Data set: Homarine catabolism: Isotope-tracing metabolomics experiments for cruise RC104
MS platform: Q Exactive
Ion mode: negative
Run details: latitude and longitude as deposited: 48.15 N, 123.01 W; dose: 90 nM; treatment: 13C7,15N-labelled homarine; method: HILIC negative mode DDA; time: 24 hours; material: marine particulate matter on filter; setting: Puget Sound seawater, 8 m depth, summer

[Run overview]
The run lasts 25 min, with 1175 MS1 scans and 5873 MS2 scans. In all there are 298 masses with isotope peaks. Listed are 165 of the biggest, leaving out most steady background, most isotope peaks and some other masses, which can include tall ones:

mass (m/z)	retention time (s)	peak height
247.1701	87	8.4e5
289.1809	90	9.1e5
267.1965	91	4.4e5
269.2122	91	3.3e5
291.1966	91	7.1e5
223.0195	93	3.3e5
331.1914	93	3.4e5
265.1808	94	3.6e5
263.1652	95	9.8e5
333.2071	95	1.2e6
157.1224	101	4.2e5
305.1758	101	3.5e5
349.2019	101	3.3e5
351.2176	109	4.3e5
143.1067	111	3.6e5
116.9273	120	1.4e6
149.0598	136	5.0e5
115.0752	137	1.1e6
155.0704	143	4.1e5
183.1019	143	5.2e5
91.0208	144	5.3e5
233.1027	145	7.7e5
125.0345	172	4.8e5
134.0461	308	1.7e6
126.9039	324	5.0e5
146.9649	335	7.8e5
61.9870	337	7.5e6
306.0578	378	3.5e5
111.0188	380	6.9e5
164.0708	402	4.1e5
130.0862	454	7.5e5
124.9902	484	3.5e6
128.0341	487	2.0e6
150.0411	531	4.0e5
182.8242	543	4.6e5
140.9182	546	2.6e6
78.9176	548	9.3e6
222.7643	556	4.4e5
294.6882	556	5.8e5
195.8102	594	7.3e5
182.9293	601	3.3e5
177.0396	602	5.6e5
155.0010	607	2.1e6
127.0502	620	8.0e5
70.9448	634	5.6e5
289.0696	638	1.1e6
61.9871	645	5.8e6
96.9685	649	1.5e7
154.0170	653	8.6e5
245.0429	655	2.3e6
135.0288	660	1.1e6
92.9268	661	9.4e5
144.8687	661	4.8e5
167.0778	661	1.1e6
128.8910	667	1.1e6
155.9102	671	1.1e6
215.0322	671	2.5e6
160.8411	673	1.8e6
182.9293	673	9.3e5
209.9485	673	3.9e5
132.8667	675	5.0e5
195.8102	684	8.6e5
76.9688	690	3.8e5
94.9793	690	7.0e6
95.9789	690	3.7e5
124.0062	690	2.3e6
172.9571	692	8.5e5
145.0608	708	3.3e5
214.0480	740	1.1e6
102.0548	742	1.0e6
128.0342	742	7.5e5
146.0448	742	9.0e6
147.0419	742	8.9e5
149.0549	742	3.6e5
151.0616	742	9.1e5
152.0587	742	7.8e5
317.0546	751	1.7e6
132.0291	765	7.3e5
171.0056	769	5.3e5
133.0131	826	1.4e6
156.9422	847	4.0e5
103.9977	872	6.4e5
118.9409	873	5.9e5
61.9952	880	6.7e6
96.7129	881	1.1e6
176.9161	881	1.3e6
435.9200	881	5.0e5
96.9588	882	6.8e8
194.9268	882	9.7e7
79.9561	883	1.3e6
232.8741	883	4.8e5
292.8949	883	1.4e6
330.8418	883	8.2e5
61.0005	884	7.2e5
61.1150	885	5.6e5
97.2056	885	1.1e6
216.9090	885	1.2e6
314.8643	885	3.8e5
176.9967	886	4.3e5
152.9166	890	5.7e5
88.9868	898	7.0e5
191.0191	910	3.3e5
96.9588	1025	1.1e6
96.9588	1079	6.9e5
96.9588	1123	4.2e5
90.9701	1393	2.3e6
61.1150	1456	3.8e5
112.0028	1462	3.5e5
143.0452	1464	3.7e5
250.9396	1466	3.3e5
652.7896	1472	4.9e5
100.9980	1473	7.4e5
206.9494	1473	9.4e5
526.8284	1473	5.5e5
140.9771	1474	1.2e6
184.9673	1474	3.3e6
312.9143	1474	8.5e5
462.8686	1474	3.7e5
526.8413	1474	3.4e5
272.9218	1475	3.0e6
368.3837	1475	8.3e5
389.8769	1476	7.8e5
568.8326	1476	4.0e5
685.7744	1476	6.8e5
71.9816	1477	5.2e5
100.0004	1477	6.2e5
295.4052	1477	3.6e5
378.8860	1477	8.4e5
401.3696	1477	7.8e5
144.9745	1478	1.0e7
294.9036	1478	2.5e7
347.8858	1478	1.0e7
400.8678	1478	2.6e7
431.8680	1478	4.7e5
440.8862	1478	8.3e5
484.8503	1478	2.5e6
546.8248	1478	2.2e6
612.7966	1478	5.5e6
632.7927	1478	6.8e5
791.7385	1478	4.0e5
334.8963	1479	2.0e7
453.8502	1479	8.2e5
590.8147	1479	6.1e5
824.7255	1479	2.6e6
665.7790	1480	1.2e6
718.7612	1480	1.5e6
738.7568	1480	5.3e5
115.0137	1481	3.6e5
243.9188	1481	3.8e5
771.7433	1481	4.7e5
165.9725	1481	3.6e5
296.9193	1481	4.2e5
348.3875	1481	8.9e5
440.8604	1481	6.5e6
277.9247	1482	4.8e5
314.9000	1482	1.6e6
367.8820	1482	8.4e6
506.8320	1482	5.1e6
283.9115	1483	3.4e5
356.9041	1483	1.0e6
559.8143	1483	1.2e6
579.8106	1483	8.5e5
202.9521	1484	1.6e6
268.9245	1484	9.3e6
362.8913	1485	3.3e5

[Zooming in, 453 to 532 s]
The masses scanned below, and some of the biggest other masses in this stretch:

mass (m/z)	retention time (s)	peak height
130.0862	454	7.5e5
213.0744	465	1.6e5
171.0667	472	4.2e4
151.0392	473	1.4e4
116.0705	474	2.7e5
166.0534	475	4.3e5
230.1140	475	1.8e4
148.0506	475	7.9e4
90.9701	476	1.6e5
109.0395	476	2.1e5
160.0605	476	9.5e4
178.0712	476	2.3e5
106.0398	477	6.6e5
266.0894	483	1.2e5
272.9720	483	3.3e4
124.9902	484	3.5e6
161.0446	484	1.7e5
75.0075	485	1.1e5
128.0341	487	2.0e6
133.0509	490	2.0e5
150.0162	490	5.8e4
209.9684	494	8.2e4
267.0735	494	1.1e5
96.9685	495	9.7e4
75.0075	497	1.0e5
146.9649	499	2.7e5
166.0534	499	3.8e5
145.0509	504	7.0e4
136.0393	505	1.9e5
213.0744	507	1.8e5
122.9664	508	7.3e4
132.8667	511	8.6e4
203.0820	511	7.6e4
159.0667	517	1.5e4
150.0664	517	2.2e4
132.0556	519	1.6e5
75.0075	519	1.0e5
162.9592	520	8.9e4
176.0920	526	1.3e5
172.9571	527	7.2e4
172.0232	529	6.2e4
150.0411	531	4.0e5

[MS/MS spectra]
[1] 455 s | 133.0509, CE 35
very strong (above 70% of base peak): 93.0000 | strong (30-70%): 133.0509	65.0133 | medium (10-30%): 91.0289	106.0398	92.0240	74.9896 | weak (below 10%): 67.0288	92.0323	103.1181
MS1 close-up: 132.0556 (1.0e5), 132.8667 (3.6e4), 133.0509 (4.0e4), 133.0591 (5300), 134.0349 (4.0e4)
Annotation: Best ion formula, uncertain: C6H5N4-. The spectrum may be mixed.

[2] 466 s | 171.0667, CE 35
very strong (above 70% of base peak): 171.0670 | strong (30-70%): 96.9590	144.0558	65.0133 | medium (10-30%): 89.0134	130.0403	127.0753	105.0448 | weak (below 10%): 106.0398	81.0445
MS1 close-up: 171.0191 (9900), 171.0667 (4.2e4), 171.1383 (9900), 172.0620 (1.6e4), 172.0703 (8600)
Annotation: Best ion formula, uncertain: C9H7N4-. This spectrum alone may not be enough to confirm it.
Chance of each structure for C9H8N4 [M-H]-:
  0.13 2-(2-phenylhydrazinyl)propanedinitrile, N#CC(C#N)NNc1ccccc1
  0.04 CC(CC(C#N)C#N)C(C#N)C#N (in silico)
  0.04 2-ethylpropane-1,1,3,3-tetracarbonitrile, CCC(C(C#N)C#N)C(C#N)C#N
  0.79 not listed
Annotated peaks:
  65.0133: C3HN2- (C6H6N2 lost)
  105.0448: C6H5N2- (C3H2N2 lost)
  106.0398: C5H4N3- (C4H3N lost)
  130.0403: C7H4N3- (C2H3N lost)
  144.0558: C8H6N3- (HCN lost)
  171.0670: C9H7N4- precursor

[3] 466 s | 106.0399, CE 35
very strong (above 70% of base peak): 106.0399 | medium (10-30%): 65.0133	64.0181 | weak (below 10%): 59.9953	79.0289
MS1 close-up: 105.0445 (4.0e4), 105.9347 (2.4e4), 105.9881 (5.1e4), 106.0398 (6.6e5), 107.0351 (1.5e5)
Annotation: Small ions: 79.0289 C4H3N2-, 64.0181 C4H2N-.

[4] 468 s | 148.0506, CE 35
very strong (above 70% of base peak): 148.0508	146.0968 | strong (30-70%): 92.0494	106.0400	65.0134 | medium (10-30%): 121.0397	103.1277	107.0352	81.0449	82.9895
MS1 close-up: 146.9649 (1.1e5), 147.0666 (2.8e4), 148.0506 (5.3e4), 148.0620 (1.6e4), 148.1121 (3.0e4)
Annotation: Mass differences fit HCN to 121.0397, C2H2O to 106.0400. Small ions: 107.0352 C4H3N4-, 106.0400 C5H4N3-, 92.0494 C6H6N-, 81.0449 C4H5N2-.

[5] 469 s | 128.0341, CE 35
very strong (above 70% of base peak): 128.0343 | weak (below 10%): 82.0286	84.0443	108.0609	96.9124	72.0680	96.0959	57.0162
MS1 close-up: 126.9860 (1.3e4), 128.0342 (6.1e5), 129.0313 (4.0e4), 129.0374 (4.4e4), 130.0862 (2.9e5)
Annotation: Mass differences fit CO2 to 84.0443, CH2O2 to 82.0286. Small ions: 84.0443 C4H6NO-, 82.0286 C4H4NO-.

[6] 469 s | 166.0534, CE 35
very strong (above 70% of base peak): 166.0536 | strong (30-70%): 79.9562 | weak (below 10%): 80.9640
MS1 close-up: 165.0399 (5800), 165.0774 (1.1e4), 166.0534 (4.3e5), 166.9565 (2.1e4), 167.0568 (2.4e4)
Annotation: Likely inorganic or metal-containing ion. A better scan would help confirm this.

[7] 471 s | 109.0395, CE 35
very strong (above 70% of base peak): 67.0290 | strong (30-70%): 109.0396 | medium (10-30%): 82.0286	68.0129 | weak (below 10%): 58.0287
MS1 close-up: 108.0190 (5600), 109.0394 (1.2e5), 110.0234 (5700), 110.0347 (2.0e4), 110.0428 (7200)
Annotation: Mass differences fit HCN to 82.0286, C2H2O to 67.0290. Small ions: 82.0286 C4H4NO-, 68.0129 C3H2NO-, 67.0290 C3H3N2-.

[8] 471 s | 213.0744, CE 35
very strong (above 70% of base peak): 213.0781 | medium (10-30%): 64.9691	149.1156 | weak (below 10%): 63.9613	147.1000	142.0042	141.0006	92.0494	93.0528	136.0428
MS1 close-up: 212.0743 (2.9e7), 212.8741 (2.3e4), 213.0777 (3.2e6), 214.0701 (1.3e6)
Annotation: Small ions: 92.0494 C6H6N-. The spectrum may be mixed.

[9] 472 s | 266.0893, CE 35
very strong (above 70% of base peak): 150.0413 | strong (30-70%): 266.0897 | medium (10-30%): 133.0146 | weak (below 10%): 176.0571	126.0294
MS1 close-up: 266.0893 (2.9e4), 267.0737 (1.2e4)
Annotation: Putatively 2'-Deoxyguanosine (C10H13N5O4, [M-H]-): Nc1nc2c(ncn2C2CC(O)C(CO)O2)c(=O)[nH]1.
Annotated peaks:
  150.0413: C5H4N5O- (piece *n1cnc2c(=O)[nH]c(N)nc21)
  266.0897: C10H12N5O4- precursor

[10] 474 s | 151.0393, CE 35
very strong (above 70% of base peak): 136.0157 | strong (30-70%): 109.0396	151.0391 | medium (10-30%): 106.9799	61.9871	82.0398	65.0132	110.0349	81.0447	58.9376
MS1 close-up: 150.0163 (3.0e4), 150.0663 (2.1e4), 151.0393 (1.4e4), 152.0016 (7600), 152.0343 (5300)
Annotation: Small ions: 110.0349 C4H4N3O-, 109.0396 C5H5N2O-, 82.0398 C3H4N3-, 81.0447 C4H5N2-.

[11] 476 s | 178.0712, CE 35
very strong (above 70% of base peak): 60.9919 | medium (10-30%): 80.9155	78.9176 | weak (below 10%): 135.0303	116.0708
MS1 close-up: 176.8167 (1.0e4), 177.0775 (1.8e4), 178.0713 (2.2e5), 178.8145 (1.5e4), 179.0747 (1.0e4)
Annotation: Best ion formula, uncertain: C6H12NO5-.
Annotated peaks:
  60.9919: CHO3- (C5H11NO2 lost)
  116.0708: C5H10NO2- (CH2O3 lost)

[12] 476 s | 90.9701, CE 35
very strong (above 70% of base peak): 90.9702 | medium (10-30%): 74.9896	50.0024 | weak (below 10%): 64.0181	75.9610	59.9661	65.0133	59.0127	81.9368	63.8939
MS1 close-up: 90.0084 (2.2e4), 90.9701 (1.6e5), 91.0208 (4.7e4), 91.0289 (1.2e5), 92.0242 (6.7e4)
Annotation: Not annotated. The spectrum may be mixed.

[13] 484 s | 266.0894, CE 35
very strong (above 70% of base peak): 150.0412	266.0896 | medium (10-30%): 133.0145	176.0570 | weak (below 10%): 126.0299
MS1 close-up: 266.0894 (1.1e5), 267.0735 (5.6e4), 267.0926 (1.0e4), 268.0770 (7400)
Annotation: Neutral formula C10H13N5O4 ([M-H]-); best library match 2'-Deoxyguanosine, SMILES Nc1nc2c(ncn2C2CC(O)C(CO)O2)c(=O)[nH]1.
Annotated peaks:
  150.0412: C5H4N5O- (piece *n1cnc2c(=O)[nH]c(N)nc21)
  266.0896: C10H12N5O4- precursor

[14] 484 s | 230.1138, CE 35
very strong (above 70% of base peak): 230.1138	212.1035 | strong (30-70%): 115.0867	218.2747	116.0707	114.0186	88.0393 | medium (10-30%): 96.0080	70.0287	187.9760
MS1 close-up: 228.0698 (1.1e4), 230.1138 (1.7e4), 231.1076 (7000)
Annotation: Small ions: 116.0707 C5H10NO2-, 115.0867 C5H11N2O-, 114.0186 C4H4NO3-, 96.0080 C4H2NO2-, 88.0393 C3H6NO2-, 70.0287 C3H4NO-.

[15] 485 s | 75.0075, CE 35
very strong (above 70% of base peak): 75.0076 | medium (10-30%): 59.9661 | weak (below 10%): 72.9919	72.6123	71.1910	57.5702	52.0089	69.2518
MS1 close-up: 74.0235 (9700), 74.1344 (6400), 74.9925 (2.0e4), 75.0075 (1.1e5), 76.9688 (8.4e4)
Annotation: Likely inorganic or metal-containing ion. A better scan would help confirm this.

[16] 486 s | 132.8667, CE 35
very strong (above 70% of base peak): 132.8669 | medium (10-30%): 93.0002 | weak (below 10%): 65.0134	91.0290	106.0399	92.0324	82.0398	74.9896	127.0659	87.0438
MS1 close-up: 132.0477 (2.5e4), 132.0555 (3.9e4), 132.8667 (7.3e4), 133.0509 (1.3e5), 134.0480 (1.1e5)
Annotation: Not annotated. The spectrum may be mixed.

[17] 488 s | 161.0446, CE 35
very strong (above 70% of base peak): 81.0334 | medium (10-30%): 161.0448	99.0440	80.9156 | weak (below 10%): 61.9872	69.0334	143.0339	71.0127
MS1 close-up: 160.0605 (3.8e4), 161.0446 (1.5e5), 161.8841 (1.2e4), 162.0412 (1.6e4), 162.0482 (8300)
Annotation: Best ion formula, uncertain: C6H9O5-.
Annotated peaks:
  69.0334: C4H5O- (C2H4O4 lost)
  71.0127: C3H3O2- (C3H6O3 lost)
  81.0334: C5H5O- (CH4O4 lost)
  99.0440: C5H7O2- (CH2O3 lost)
  143.0339: C6H7O4- (H2O lost)
  161.0448: C6H9O5- precursor

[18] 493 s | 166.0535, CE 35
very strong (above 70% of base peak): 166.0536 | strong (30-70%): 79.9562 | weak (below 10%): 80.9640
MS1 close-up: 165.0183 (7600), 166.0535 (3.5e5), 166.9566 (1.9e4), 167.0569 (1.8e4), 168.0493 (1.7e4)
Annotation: Likely inorganic or metal-containing ion. A better scan would help confirm this.

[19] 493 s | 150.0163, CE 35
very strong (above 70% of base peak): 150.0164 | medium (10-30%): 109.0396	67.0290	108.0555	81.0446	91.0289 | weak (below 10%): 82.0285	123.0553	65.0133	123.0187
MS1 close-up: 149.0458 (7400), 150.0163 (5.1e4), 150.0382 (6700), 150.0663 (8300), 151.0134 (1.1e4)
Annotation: Small ions: 82.0285 C4H4NO-.

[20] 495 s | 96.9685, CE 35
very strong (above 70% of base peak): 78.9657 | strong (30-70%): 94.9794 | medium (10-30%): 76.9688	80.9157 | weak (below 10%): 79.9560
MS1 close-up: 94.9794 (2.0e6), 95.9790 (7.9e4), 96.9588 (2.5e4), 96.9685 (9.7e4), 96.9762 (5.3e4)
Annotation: Likely inorganic or metal-containing ion. The spectrum may be mixed.

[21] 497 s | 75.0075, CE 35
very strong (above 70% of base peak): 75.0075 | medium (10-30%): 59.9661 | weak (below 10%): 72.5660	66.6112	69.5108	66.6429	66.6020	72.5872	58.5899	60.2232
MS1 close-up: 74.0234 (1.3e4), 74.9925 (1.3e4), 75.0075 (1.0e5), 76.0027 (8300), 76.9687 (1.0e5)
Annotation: Likely inorganic or metal-containing ion. A better scan would help confirm this.

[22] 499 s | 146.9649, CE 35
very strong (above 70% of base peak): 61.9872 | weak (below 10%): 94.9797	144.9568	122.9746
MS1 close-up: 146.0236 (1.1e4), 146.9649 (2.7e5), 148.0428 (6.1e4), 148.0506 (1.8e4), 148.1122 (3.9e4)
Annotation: Likely inorganic or metal-containing ion. A better scan would help confirm this.

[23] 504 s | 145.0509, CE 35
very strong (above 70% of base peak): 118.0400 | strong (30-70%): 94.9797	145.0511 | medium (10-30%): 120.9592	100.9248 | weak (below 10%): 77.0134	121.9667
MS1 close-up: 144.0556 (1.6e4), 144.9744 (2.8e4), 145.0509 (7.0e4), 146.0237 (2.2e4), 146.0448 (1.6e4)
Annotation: Mass differences fit HCN to 118.0400. Small ions: 118.0400 C6H4N3-.

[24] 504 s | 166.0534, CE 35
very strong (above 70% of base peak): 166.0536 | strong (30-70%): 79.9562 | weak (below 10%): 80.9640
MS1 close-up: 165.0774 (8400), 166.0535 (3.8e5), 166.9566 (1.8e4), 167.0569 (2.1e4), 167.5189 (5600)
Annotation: Likely inorganic or metal-containing ion. A better scan would help confirm this.

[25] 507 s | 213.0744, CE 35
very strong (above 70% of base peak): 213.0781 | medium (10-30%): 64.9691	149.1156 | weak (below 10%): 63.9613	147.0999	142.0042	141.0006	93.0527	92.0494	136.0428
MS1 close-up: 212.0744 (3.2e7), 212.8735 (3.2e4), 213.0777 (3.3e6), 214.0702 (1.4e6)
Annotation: Small ions: 92.0494 C6H6N-. The spectrum may be mixed.

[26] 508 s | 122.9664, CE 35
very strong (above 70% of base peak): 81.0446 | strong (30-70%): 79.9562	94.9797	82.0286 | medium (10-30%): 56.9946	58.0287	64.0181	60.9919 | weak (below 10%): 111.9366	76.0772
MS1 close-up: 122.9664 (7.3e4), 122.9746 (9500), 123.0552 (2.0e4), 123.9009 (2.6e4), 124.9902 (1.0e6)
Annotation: No annotation.

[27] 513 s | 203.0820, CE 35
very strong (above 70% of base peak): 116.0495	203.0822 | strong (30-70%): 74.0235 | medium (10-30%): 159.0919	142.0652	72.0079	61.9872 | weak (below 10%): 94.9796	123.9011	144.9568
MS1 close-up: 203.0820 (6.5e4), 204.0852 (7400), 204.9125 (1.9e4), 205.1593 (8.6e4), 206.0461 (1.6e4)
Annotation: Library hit: Tryptophan; C11H12N2O2; [M-H]-; c12ccccc1c(CC(N)C(=O)O)c[nH]2.
Annotated peaks:
  72.0079: C2H2NO2- (C9H9N lost)
  74.0235: C2H4NO2- glycinate
  116.0495: C8H6N- (piece *c1c[nH]c2ccccc12)
  142.0652: C10H8N- (CH3NO2 lost)
  159.0919: C10H11N2- (CO2 lost)
  203.0822: C11H11N2O2- precursor

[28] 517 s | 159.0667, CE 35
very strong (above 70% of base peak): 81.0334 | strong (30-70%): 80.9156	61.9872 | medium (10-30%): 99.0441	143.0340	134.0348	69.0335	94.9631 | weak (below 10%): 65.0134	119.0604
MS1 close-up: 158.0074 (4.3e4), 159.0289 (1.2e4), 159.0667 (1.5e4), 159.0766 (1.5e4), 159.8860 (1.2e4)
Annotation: Best ion formula, uncertain: C7H11O4-. The spectrum may be mixed.
Annotated peaks:
  69.0335: C4H5O- (C3H6O3 lost)
  81.0334: C5H5O- (C2H6O3 lost)
  99.0441: C5H7O2- (C2H4O2 lost)
  143.0340: C6H7O4- (CH4 lost)

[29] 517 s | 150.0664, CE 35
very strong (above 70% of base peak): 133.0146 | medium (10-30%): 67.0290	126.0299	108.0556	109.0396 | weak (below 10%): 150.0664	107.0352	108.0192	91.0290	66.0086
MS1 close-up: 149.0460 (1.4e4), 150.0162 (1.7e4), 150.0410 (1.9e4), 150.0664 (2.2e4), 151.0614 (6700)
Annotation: Best ion formula, uncertain: C7H8N3O-. The spectrum may be mixed.

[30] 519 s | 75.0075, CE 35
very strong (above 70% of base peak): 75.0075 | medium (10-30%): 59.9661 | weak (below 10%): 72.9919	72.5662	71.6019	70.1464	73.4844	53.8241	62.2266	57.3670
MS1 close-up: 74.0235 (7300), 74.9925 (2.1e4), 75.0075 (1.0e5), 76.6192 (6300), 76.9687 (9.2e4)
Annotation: Likely inorganic or metal-containing ion. A better scan would help confirm this.

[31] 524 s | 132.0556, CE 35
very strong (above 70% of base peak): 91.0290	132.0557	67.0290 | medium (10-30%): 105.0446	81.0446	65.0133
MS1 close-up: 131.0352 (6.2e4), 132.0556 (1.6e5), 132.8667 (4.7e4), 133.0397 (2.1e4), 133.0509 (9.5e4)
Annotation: Mass differences fit HCN to 105.0446. Small ions: 105.0446 C6H5N2-, 91.0290 C5H3N2-.

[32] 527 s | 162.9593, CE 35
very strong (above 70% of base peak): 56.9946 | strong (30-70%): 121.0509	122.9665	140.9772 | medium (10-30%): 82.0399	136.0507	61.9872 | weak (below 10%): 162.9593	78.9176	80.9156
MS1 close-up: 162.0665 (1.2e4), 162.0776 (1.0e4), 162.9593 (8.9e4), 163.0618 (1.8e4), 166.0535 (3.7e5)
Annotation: Unknown.

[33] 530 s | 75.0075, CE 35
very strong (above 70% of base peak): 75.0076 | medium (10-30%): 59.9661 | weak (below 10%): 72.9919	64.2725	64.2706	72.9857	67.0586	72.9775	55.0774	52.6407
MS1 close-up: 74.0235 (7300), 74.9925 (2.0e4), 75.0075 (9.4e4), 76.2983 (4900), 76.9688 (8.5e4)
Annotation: Likely inorganic or metal-containing ion. A better scan would help confirm this.

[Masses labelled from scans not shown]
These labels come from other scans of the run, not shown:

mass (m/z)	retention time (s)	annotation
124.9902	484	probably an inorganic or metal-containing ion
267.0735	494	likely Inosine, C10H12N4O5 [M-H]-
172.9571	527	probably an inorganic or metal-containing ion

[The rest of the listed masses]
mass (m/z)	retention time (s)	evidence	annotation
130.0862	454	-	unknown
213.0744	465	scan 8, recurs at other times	unknown (perhaps background, or a peak's tail)
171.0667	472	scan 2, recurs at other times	tentatively C9H7N4- (perhaps background, or a peak's tail)
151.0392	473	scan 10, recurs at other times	unknown (perhaps background, or a peak's tail)
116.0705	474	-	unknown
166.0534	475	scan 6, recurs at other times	probably an inorganic or metal-containing ion (perhaps background, or a peak's tail)
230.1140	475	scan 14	unknown
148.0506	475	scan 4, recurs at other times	unknown (perhaps background, or a peak's tail)
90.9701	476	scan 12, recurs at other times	unknown (perhaps background, or a peak's tail)
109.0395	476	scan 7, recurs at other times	unknown (perhaps background, or a peak's tail)
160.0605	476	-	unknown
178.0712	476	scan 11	tentatively C6H12NO5-
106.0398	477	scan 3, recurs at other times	unknown (perhaps background, or a peak's tail)
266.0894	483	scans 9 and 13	putatively 2'-Deoxyguanosine, C10H13N5O4 [M-H]-
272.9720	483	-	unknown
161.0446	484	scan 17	tentatively C6H9O5-
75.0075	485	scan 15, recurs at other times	probably an inorganic or metal-containing ion (perhaps background, or a peak's tail)
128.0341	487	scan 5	unknown
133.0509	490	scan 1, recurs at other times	tentatively C6H5N4- (the spectrum may be mixed) (perhaps background, or a peak's tail)
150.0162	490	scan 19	unknown
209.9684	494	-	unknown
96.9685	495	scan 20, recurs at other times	probably an inorganic or metal-containing ion (perhaps background, or a peak's tail)
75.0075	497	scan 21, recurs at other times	probably an inorganic or metal-containing ion (perhaps background, or a peak's tail)
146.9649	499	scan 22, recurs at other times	probably an inorganic or metal-containing ion (perhaps background, or a peak's tail)
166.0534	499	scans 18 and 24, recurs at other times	probably an inorganic or metal-containing ion (perhaps background, or a peak's tail)
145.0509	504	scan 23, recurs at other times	unknown (perhaps background, or a peak's tail)
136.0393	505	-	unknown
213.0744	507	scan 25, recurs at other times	unknown (perhaps background, or a peak's tail)
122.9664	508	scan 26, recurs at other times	unknown (perhaps background, or a peak's tail)
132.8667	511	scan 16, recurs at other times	unknown (perhaps background, or a peak's tail)
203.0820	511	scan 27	putatively Tryptophan, C11H12N2O2 [M-H]-
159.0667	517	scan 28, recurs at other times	tentatively C7H11O4- (the spectrum may be mixed) (perhaps background, or a peak's tail)
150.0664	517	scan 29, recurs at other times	tentatively C7H8N3O- (the spectrum may be mixed) (perhaps background, or a peak's tail)
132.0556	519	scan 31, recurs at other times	unknown (perhaps background, or a peak's tail)
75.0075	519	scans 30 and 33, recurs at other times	probably an inorganic or metal-containing ion (perhaps background, or a peak's tail)
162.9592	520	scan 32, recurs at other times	unknown (perhaps background, or a peak's tail)
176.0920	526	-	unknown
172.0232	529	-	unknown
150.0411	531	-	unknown